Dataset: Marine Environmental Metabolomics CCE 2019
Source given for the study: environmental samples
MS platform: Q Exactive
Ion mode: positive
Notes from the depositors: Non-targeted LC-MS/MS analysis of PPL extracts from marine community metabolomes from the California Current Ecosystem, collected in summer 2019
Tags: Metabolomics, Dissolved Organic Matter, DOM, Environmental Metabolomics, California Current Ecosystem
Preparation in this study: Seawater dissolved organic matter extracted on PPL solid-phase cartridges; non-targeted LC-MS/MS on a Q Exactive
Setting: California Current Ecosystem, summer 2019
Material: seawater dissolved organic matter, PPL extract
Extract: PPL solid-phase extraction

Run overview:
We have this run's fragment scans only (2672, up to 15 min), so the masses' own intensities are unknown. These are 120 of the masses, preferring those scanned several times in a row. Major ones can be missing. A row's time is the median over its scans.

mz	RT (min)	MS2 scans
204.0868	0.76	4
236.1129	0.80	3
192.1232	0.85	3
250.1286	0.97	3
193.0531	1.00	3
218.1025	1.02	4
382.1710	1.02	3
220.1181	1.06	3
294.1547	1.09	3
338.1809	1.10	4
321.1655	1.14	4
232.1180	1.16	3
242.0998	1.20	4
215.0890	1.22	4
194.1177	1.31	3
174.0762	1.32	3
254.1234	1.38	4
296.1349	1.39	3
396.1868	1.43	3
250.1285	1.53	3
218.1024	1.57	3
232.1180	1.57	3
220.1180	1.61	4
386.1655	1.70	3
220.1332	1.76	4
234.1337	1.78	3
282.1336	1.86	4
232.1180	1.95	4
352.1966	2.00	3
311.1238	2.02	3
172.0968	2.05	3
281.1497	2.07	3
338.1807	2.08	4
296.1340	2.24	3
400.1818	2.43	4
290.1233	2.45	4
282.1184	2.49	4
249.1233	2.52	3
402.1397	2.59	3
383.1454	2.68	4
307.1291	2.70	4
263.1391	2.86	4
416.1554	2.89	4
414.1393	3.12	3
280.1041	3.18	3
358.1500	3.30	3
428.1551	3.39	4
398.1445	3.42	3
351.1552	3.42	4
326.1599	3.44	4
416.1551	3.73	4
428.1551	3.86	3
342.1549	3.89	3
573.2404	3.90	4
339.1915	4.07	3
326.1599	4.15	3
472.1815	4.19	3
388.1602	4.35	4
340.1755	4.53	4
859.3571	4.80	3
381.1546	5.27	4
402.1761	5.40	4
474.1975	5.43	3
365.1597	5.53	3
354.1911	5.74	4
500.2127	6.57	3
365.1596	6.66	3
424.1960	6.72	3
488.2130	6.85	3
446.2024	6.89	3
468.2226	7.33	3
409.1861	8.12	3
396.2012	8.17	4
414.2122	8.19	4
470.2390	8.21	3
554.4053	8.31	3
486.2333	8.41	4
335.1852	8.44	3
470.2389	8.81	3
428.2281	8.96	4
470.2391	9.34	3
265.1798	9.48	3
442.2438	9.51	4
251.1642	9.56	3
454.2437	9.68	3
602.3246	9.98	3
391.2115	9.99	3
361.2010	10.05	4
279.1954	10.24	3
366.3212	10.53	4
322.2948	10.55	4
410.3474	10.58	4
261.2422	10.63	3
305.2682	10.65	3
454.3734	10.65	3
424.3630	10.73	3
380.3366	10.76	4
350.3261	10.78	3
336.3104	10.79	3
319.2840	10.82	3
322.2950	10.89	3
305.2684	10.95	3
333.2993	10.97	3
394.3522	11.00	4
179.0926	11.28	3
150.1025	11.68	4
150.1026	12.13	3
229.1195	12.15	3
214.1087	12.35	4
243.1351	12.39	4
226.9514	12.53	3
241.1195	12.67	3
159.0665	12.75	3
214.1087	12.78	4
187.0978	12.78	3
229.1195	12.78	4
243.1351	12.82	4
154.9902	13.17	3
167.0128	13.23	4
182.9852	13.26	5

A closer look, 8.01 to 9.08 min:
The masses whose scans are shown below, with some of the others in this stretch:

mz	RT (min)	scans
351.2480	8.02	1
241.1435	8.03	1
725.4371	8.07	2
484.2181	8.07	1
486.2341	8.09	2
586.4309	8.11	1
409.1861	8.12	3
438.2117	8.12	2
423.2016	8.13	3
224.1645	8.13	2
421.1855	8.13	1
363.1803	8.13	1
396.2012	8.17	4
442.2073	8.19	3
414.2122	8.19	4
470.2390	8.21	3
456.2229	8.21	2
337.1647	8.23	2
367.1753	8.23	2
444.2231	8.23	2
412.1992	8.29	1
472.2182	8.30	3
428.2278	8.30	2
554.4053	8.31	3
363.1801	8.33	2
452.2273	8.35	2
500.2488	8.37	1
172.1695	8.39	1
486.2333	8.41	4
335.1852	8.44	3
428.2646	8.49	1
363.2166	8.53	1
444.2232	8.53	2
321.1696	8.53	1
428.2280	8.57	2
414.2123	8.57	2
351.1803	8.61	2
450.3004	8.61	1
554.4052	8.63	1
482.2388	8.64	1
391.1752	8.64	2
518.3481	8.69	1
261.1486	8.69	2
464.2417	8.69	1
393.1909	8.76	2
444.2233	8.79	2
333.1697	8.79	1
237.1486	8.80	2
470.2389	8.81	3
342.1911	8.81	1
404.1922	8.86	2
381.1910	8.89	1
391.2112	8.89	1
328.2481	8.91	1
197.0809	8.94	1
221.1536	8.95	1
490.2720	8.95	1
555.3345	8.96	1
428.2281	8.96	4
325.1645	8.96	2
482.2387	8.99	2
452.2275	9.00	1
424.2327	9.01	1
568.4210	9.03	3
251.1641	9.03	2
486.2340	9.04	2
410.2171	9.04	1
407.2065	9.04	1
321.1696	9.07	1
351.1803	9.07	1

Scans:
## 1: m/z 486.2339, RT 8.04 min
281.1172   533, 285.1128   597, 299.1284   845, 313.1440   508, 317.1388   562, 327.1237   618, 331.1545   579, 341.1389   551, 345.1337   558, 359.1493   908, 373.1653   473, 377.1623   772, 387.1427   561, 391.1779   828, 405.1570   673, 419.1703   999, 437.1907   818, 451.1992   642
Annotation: Likely formula C23H32O10 ([M+NH4]+, ion C23H36NO10+).

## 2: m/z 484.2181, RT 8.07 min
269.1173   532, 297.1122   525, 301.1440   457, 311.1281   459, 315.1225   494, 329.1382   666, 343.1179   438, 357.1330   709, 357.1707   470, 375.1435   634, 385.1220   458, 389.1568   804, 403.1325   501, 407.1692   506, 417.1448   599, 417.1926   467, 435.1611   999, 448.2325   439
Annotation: The ion is C23H34NO10+. A better scan would help confirm this.

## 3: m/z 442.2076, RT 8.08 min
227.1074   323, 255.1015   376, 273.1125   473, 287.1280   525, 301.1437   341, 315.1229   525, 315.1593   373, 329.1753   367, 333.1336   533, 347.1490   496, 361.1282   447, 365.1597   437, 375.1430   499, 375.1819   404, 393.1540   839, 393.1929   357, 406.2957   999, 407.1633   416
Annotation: Likely formula C21H28O9 ([M+NH4]+, ion C21H32NO9+). (p = 0.97).
Peak formulas, by exact mass: 393.1540 C20H25O8+; 365.1597 C19H25O7+ (C2H7NO2 lost); 361.1282 C19H21O7+; 347.1490 C19H23O6+; 333.1336 C18H21O6+; 329.1753 C20H25O4+; 315.1593 C19H23O4+; 315.1229 C18H19O5+; 301.1437 C18H21O4+; 227.1074 C15H15O2+

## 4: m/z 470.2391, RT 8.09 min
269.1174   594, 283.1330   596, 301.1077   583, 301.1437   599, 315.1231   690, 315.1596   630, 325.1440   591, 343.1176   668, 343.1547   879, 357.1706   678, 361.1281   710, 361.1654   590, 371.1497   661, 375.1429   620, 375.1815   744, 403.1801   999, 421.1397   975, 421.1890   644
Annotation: Likely formula C23H32O9 ([M+NH4]+, ion C23H36NO9+). Some main peaks are unassigned, so the spectrum may be mixed.

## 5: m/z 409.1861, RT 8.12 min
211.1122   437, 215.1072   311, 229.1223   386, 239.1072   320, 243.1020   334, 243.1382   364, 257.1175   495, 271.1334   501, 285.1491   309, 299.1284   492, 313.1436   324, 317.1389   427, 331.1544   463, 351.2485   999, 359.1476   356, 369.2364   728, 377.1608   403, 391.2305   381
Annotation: Likely formula C21H28O8 ([M+H]+, ion C21H29O8+). (p = 0.97).
Peak formulas, by exact mass: 377.1608 C20H25O7+ (CH4O lost); 331.1544 C19H23O5+ (C2H6O3 lost); 317.1389 C18H21O5+ (C3H8O3 lost); 313.1436 C19H21O4+; 299.1284 C18H19O4+; 285.1491 C18H21O3+; 271.1334 C17H19O3+; 257.1175 C16H17O3+; 243.1382 C16H19O2+; 243.1020 C15H15O3+; 229.1223 C15H17O2+; 215.1072 C14H15O2+; 211.1122 C15H15O+

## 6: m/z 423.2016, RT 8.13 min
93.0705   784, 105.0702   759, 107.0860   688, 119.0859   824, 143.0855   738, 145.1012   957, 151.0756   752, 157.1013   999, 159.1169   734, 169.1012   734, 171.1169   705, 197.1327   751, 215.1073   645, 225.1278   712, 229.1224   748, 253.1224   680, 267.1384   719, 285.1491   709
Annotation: Likely formula C22H30O8 ([M+H]+, ion C22H31O8+). (p = 0.77).
Peak formulas, by exact mass: 285.1491 C18H21O3+; 229.1224 C15H17O2+; 225.1278 C16H17O+; 215.1073 C14H15O2+; 197.1327 C15H17+; 171.1169 C13H15+; 169.1012 C13H13+; 159.1169 C12H15+; 157.1013 C12H13+; 151.0756 C9H11O2+; 145.1012 C11H13+; 143.0855 C11H11+; 119.0859 C9H11+; 107.0860 C8H11+; 105.0702 C8H9+; 93.0705 C7H9+

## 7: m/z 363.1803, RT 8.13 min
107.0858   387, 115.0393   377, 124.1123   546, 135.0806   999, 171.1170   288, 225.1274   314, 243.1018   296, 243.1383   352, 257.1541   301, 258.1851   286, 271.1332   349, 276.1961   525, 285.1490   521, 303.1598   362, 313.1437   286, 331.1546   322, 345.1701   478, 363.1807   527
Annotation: Likely formula C20H26O6 ([M+H]+, ion C20H27O6+). (p = 0.84).
Peak formulas, by exact mass: 363.1807 C20H27O6+ precursor; 345.1701 C20H25O5+ (H2O lost); 331.1546 C19H23O5+ (CH4O lost); 313.1437 C19H21O4+; 303.1598 C18H23O4+ (C2H4O2 lost); 285.1490 C18H21O3+ (C2H6O3 lost); 271.1332 C17H19O3+ (C3H8O3 lost); 257.1541 C17H21O2+; 243.1383 C16H19O2+; 243.1018 C15H15O3+; 225.1274 C16H17O+; 171.1170 C13H15+; 135.0806 C9H11O+; 115.0393 C5H7O3+; 107.0858 C8H11+

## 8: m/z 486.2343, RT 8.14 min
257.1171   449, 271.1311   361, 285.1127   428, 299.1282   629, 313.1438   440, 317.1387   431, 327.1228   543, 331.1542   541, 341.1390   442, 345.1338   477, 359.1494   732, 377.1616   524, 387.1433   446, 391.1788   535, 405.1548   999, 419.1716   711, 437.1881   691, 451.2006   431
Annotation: Likely formula C23H32O10 ([M+NH4]+, ion C23H36NO10+).

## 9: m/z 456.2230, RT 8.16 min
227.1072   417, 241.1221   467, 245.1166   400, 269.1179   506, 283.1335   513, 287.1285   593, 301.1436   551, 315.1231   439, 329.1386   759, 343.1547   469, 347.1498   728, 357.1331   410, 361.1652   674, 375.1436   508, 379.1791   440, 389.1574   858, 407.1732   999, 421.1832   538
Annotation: Likely formula C22H30O9 ([M+NH4]+, ion C22H34NO9+).

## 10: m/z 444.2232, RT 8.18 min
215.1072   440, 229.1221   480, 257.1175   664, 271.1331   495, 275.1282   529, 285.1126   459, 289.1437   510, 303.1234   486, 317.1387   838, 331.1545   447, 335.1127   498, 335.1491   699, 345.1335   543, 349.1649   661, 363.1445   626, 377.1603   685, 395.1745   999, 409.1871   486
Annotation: Likely formula C21H30O9 ([M+NH4]+, ion C21H34NO9+). (p = 0.99).
Peak formulas, by exact mass: 409.1871 C21H29O8+ (H2O + NH3 lost); 377.1603 C20H25O7+; 363.1445 C19H23O7+; 349.1649 C19H25O6+; 345.1335 C19H21O6+; 335.1491 C18H23O6+; 331.1545 C19H23O5+; 317.1387 C18H21O5+; 229.1221 C15H17O2+; 215.1072 C14H15O2+

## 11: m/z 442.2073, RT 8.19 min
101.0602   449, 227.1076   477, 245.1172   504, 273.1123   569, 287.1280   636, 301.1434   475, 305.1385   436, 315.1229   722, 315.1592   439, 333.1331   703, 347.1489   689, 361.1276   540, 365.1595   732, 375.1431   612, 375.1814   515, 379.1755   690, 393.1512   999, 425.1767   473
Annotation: Likely formula C21H28O9 ([M+NH4]+, ion C21H32NO9+). (p = 0.99).
Peak formulas, by exact mass: 379.1755 C20H27O7+ (CH5NO2 lost); 365.1595 C19H25O7+ (C2H7NO2 lost); 347.1489 C19H23O6+; 333.1331 C18H21O6+; 315.1592 C19H23O4+; 315.1229 C18H19O5+; 305.1385 C17H21O5+; 301.1434 C18H21O4+; 245.1172 C15H17O3+; 227.1076 C15H15O2+; 101.0602 C5H9O2+

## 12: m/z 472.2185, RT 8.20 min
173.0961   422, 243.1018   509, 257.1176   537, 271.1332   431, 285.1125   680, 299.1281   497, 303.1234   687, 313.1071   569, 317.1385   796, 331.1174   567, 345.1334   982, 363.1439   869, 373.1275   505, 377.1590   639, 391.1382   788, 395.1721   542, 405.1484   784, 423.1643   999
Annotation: Likely formula C22H30O10 ([M+NH4]+, ion C22H34NO10+). (p = 0.97).
Peak formulas, by exact mass: 395.1721 C20H27O8+ (C2H7NO2 lost); 363.1439 C19H23O7+; 345.1334 C19H21O6+; 257.1176 C16H17O3+; 243.1018 C15H15O3+; 173.0961 C12H13O+

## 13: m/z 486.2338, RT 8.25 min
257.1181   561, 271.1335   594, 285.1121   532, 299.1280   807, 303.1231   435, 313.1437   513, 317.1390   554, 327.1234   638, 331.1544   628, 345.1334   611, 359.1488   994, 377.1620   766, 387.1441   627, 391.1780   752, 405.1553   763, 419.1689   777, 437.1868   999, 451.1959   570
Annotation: The ion is C23H36NO10+.

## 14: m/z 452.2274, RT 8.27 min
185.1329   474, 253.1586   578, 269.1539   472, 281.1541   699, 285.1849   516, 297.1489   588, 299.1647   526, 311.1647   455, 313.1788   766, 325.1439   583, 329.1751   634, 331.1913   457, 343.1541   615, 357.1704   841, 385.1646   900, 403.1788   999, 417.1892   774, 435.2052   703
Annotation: Likely formula C23H30O8 ([M+NH4]+, ion C23H34NO8+). (p = 0.98). Class: Prenol lipids.
Peak formulas, by exact mass: 385.1646 C22H25O6+; 357.1704 C21H25O5+; 343.1541 C20H23O5+; 331.1913 C20H27O4+; 329.1751 C20H25O4+; 325.1439 C20H21O4+; 311.1647 C20H23O3+; 299.1647 C19H23O3+; 285.1849 C19H25O2+; 269.1539 C18H21O2+; 253.1586 C18H21O+; 185.1329 C14H17+

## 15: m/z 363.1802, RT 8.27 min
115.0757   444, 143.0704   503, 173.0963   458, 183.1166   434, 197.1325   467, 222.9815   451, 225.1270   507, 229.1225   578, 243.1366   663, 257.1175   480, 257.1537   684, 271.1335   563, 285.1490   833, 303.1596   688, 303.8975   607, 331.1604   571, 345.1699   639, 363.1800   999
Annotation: Likely formula C20H26O6 ([M+H]+, ion C20H27O6+). (p = 0.89).
Peak formulas, by exact mass: 363.1800 C20H27O6+ precursor; 345.1699 C20H25O5+ (H2O lost); 303.1596 C18H23O4+ (C2H4O2 lost); 285.1490 C18H21O3+ (C2H6O3 lost); 271.1335 C17H19O3+ (C3H8O3 lost); 257.1537 C17H21O2+; 257.1175 C16H17O3+; 229.1225 C15H17O2+; 197.1325 C15H17+; 183.1166 C14H15+; 173.0963 C12H13O+; 143.0704 C7H11O3+; 115.0757 C6H11O2+

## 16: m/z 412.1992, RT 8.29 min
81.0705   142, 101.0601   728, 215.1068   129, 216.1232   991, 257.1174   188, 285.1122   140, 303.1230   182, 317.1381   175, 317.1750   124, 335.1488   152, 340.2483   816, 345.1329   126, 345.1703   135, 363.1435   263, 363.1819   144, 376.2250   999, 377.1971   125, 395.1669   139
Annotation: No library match. No formula scored well. By mass alone: 101.0601 C5H9O2+, 81.0705 C6H9+.

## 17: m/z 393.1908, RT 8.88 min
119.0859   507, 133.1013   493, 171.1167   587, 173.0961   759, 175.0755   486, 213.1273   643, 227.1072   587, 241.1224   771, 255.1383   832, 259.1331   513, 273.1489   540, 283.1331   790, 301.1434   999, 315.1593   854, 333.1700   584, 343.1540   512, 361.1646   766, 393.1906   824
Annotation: The ion is C21H29O7+. (p = 1.00).
Peak formulas, by exact mass: 393.1906 C21H29O7+ precursor; 361.1646 C20H25O6+ (CH4O lost); 343.1540 C20H23O5+; 333.1700 C19H25O5+ (C2H4O2 lost); 315.1593 C19H23O4+ (C2H6O3 lost); 301.1434 C18H21O4+ (C3H8O3 lost); 283.1331 C18H19O3+; 273.1489 C17H21O3+; 259.1331 C16H19O3+; 255.1383 C17H19O2+; 241.1224 C16H17O2+; 227.1072 C15H15O2+; 213.1273 C15H17O+; 175.0755 C11H11O2+; 173.0961 C12H13O+; 171.1167 C13H15+; 133.1013 C10H13+; 119.0859 C9H11+

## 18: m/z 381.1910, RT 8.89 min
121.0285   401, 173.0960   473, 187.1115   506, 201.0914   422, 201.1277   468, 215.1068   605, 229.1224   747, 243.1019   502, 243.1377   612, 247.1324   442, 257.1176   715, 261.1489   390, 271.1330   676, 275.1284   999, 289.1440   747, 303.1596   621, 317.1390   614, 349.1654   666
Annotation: Likely formula C20H28O7 ([M+H]+, ion C20H29O7+). (p = 0.93).
Peak formulas, by exact mass: 349.1654 C19H25O6+ (CH4O lost); 317.1390 C18H21O5+; 303.1596 C18H23O4+ (C2H6O3 lost); 289.1440 C17H21O4+ (C3H8O3 lost); 275.1284 C16H19O4+; 271.1330 C17H19O3+; 261.1489 C16H21O3+; 243.1377 C16H19O2+; 229.1224 C15H17O2+; 215.1068 C14H15O2+; 201.1277 C14H17O+; 201.0914 C13H13O2+; 187.1115 C13H15O+; 173.0960 C12H13O+; 121.0285 C7H5O2+

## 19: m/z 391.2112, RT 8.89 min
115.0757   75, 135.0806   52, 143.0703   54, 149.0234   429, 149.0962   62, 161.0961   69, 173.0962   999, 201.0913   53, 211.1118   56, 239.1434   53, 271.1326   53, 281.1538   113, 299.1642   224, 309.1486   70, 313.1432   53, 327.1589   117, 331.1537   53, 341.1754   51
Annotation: The ion is C22H31O6+. (p = 0.99).
Peak formulas, by exact mass: 341.1754 C21H25O4+; 331.1537 C19H23O5+ (C3H8O lost); 327.1589 C20H23O4+; 313.1432 C19H21O4+; 309.1486 C20H21O3+; 299.1642 C19H23O3+ (C3H8O3 lost); 281.1538 C19H21O2+; 271.1326 C17H19O3+; 239.1434 C17H19O+; 211.1118 C15H15O+; 201.0913 C13H13O2+; 173.0962 C12H13O+; 161.0961 C11H13O+; 149.0962 C10H13O+; 149.0234 C8H5O3+; 143.0703 C7H11O3+; 135.0806 C9H11O+; 115.0757 C6H11O2+

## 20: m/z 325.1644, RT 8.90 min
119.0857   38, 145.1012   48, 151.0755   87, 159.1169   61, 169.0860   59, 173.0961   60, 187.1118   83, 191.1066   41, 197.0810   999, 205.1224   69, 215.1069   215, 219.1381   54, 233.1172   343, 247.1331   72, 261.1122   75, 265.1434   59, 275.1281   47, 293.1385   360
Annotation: Likely formula C17H24O6 ([M+H]+, ion C17H25O6+). (p = 0.96).
Peak formulas, by exact mass: 293.1385 C16H21O5+ (CH4O lost); 275.1281 C16H19O4+; 265.1434 C15H21O4+ (C2H4O2 lost); 261.1122 C15H17O4+; 247.1331 C15H19O3+ (C2H6O3 lost); 233.1172 C14H17O3+ (C3H8O3 lost); 219.1381 C14H19O2+; 215.1069 C14H15O2+; 205.1224 C13H17O2+; 197.0810 C10H13O4+; 191.1066 C12H15O2+; 187.1118 C13H15O+; 173.0961 C12H13O+; 169.0860 C9H13O3+; 159.1169 C12H15+; 151.0755 C9H11O2+; 145.1012 C11H13+
Chance of each structure for C17H24O6 [M+H]+: 0.12 COC(=O)CCC(C)=CCc1c(C)c(O)c(OC)c(OC)c1O; 0.88 not listed

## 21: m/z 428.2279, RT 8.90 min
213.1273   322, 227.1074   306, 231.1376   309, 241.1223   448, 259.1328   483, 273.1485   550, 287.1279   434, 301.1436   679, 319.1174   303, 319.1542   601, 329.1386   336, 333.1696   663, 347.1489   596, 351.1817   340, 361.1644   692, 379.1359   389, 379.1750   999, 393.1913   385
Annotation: Likely formula C21H30O8 ([M+NH4]+, ion C21H34NO8+). (p = 0.99).
Peak formulas, by exact mass: 393.1913 C21H29O7+ (H2O + NH3 lost); 379.1750 C20H27O7+; 361.1644 C20H25O6+; 351.1817 C19H27O6+ (C2H7NO2 lost); 347.1489 C19H23O6+; 333.1696 C19H25O5+; 329.1386 C19H21O5+; 319.1542 C18H23O5+; 301.1436 C18H21O4+; 231.1376 C15H19O2+; 227.1074 C15H15O2+; 213.1273 C15H17O+

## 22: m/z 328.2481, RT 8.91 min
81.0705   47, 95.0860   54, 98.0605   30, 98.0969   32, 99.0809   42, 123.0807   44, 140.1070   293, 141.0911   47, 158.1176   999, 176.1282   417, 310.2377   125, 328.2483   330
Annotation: [M+H]+ of C18H33NO4; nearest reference CC(C)CC1NC(=O)CCCCCCCC(C)OC(=O)CC1O, or a close isomer.
Peak formulas, by exact mass: 328.2483 C18H34NO4+ precursor; 310.2377 C18H32NO3+ (H2O lost); 176.1282 C8H18NO3+; 158.1176 C8H16NO2+; 140.1070 C8H14NO+; 123.0807 C8H11O+

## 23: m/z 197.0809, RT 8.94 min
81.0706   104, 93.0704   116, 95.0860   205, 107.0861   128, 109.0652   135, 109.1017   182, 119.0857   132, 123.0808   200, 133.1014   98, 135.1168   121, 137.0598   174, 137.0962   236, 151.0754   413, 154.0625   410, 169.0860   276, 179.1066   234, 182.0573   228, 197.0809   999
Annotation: The ion is C10H13O4+. (p = 1.00).
Peak formulas, by exact mass: 197.0809 C10H13O4+ precursor; 182.0573 C9H10O4+•; 169.0860 C9H13O3+ (CO lost); 154.0625 C8H10O3+•; 151.0754 C9H11O2+ (CH2O2 lost); 137.0598 C8H9O2+ (C2H4O2 lost); 123.0808 C8H11O+ (C2H2O3 lost); 119.0857 C9H11+ (CH2O4 lost); 109.1017 C8H13+ (C2O4 lost); 109.0652 C7H9O+ (C3H4O3 lost); 107.0861 C8H11+ (C2H2O4 lost); 95.0860 C7H11+; 93.0704 C7H9+; 81.0706 C6H9+

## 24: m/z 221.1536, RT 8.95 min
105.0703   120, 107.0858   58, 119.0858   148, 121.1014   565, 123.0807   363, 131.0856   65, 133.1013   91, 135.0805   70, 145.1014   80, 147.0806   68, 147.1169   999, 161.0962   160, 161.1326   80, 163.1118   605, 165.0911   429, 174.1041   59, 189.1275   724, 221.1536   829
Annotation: The ion is C14H21O2+. (p = 1.00).
Peak formulas, by exact mass: 221.1536 C14H21O2+ precursor; 189.1275 C13H17O+ (CH4O lost); 165.0911 C10H13O2+ (C4H8 lost); 163.1118 C11H15O+ (C3H6O lost); 161.1326 C12H17+ (C2H4O2 lost); 161.0962 C11H13O+ (C3H8O lost); 147.1169 C11H15+ (C3H6O2 lost); 147.0806 C10H11O+ (C4H10O lost); 145.1014 C11H13+ (C3H8O2 lost); 135.0805 C9H11O+ (C5H10O lost); 133.1013 C10H13+ (C4H8O2 lost); 131.0856 C10H11+ (C4H10O2 lost); 123.0807 C8H11O+ (C6H10O lost); 121.1014 C9H13+; 119.0858 C9H11+; 107.0858 C8H11+; 105.0703 C8H9+

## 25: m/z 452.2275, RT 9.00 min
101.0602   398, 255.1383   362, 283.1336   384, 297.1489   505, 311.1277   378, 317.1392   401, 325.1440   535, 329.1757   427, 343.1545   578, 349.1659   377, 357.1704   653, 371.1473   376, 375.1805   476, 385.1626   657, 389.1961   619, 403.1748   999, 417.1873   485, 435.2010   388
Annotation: The ion is C23H34NO8+. (p = 1.00). Class: Prenol lipids.
Peak formulas, by exact mass: 435.2010 C23H31O8+ (NH3 lost); 403.1748 C22H27O7+; 389.1961 C22H29O6+ (CH5NO2 lost); 375.1805 C21H27O6+ (C2H7NO2 lost); 357.1704 C21H25O5+; 349.1659 C19H25O6+; 343.1545 C20H23O5+; 329.1757 C20H25O4+; 325.1440 C20H21O4+; 317.1392 C18H21O5+; 255.1383 C17H19O2+; 101.0602 C5H9O2+

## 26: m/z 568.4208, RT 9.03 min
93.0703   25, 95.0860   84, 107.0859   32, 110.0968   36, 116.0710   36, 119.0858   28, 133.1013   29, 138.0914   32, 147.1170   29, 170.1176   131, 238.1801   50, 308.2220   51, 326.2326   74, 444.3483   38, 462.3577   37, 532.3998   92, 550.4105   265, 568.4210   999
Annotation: The ion is C32H58NO7+. (p = 0.99).
Peak formulas, by exact mass: 568.4210 C32H58NO7+ precursor; 550.4105 C32H56NO6+ (H2O lost); 532.3998 C32H54NO5+ (2 H2O lost); 462.3577 C28H48NO4+; 326.2326 C18H32NO4+; 308.2220 C18H30NO3+; 238.1801 C14H24NO2+; 170.1176 C9H16NO2+; 147.1170 C11H15+; 138.0914 C8H12NO+; 133.1013 C10H13+; 119.0858 C9H11+; 116.0710 C5H10NO2+; 110.0968 C7H12N+; 107.0859 C8H11+; 95.0860 C7H11+; 93.0703 C7H9+

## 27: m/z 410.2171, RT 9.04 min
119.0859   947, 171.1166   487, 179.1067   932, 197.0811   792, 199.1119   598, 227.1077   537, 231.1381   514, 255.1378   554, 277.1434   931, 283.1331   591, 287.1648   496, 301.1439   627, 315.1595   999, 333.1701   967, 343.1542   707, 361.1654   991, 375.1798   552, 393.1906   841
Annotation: Likely formula C21H28O7 ([M+NH4]+, ion C21H32NO7+). (p = 0.99).
Peak formulas, by exact mass: 393.1906 C21H29O7+ (NH3 lost); 375.1798 C21H27O6+ (H2O + NH3 lost); 361.1654 C20H25O6+; 343.1542 C20H23O5+; 333.1701 C19H25O5+ (C2H7NO2 lost); 315.1595 C19H23O4+; 301.1439 C18H21O4+; 287.1648 C18H23O3+; 283.1331 C18H19O3+; 277.1434 C16H21O4+; 231.1381 C15H19O2+; 199.1119 C14H15O+; 197.0811 C10H13O4+; 179.1067 C11H15O2+; 171.1166 C13H15+; 119.0859 C9H11+

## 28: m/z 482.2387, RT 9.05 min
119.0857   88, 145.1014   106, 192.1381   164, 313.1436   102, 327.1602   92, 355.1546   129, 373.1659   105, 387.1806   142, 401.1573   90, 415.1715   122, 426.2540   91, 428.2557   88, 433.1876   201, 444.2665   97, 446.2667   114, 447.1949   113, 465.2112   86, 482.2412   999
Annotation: The ion is C24H36NO9+. (p = 0.91).
Peak formulas, by exact mass: 482.2412 C24H36NO9+ precursor; 433.1876 C23H29O8+; 387.1806 C22H27O6+; 373.1659 C21H25O6+; 355.1546 C21H23O5+; 192.1381 C12H18NO+; 145.1014 C11H13+; 119.0857 C9H11+

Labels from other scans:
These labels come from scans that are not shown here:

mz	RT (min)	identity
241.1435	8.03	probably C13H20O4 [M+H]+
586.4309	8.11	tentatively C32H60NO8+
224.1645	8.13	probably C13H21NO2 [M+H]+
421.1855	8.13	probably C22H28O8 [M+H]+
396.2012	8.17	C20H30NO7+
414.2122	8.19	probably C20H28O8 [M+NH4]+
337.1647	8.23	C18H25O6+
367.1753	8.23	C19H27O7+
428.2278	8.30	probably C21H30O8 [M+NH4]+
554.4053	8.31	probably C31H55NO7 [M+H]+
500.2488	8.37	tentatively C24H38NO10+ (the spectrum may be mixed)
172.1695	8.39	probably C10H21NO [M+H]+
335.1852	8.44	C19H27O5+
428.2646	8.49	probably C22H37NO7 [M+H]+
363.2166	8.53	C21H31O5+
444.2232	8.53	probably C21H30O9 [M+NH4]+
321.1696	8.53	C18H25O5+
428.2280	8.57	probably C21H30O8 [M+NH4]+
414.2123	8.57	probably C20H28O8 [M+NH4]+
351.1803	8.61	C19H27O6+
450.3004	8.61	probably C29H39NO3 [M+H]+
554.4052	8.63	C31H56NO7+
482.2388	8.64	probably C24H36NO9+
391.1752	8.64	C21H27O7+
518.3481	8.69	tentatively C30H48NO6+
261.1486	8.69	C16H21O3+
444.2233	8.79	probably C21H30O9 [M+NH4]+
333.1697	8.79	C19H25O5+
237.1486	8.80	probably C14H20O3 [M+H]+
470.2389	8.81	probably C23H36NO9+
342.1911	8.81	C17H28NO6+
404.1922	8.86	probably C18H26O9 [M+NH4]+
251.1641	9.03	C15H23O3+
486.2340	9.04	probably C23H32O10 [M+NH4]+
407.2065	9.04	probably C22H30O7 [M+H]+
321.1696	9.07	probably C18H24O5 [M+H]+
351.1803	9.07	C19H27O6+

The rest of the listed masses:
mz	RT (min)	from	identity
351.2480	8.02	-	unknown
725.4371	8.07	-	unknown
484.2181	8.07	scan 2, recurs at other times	probably C23H34NO10+ (perhaps background, or a peak's tail)
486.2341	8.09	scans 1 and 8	probably C23H32O10 [M+NH4]+
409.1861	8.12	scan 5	probably C21H28O8 [M+H]+
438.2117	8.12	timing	probably [M+NH4]+ of the molecule that gives 421.1855 (C22H28O8)
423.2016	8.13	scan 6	probably C22H30O8 [M+H]+
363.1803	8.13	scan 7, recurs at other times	probably C20H26O6 [M+H]+ (perhaps background, or a peak's tail)
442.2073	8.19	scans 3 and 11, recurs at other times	probably C21H28O9 [M+NH4]+ (perhaps background, or a peak's tail)
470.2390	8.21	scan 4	probably C23H32O9 [M+NH4]+ (the spectrum may be mixed)
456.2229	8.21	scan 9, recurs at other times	probably C22H30O9 [M+NH4]+ (perhaps background, or a peak's tail)
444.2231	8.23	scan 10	probably C21H30O9 [M+NH4]+
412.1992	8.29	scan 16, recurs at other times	unknown (perhaps background, or a peak's tail)
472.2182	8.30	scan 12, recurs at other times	probably C22H30O10 [M+NH4]+ (perhaps background, or a peak's tail)
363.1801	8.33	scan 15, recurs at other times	probably C20H26O6 [M+H]+ (perhaps background, or a peak's tail)
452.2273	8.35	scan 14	probably C23H30O8 [M+NH4]+
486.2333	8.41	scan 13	probably C23H36NO10+
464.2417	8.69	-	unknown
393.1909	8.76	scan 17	C21H29O7+
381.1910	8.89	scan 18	probably C20H28O7 [M+H]+
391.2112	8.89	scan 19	C22H31O6+
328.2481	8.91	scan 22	tentatively CC(C)CC1NC(=O)CCCCCCCC(C)OC(=O)CC1O or an isomer, C18H33NO4 [M+H]+
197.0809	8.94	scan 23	C10H13O4+
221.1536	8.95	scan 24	C14H21O2+
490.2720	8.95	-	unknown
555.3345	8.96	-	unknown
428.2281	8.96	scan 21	probably C21H30O8 [M+NH4]+
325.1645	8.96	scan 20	probably C17H24O6 [M+H]+
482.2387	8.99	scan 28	C24H36NO9+
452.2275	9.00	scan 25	C23H34NO8+
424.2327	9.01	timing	probably [M+NH4]+ of the molecule that gives 407.2065 (C22H30O7)
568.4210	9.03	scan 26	C32H58NO7+
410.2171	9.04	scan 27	probably C21H28O7 [M+NH4]+

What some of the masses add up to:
- At 8.13 min, 2 masses probably come from one molecule, C22H28O8: 421.1855 [M+H]+ and 438.2117 [M+NH4]+.
- At 9.04 min, 2 masses probably come from one molecule, C22H30O7: 407.2065 [M+H]+ and 424.2327 [M+NH4]+.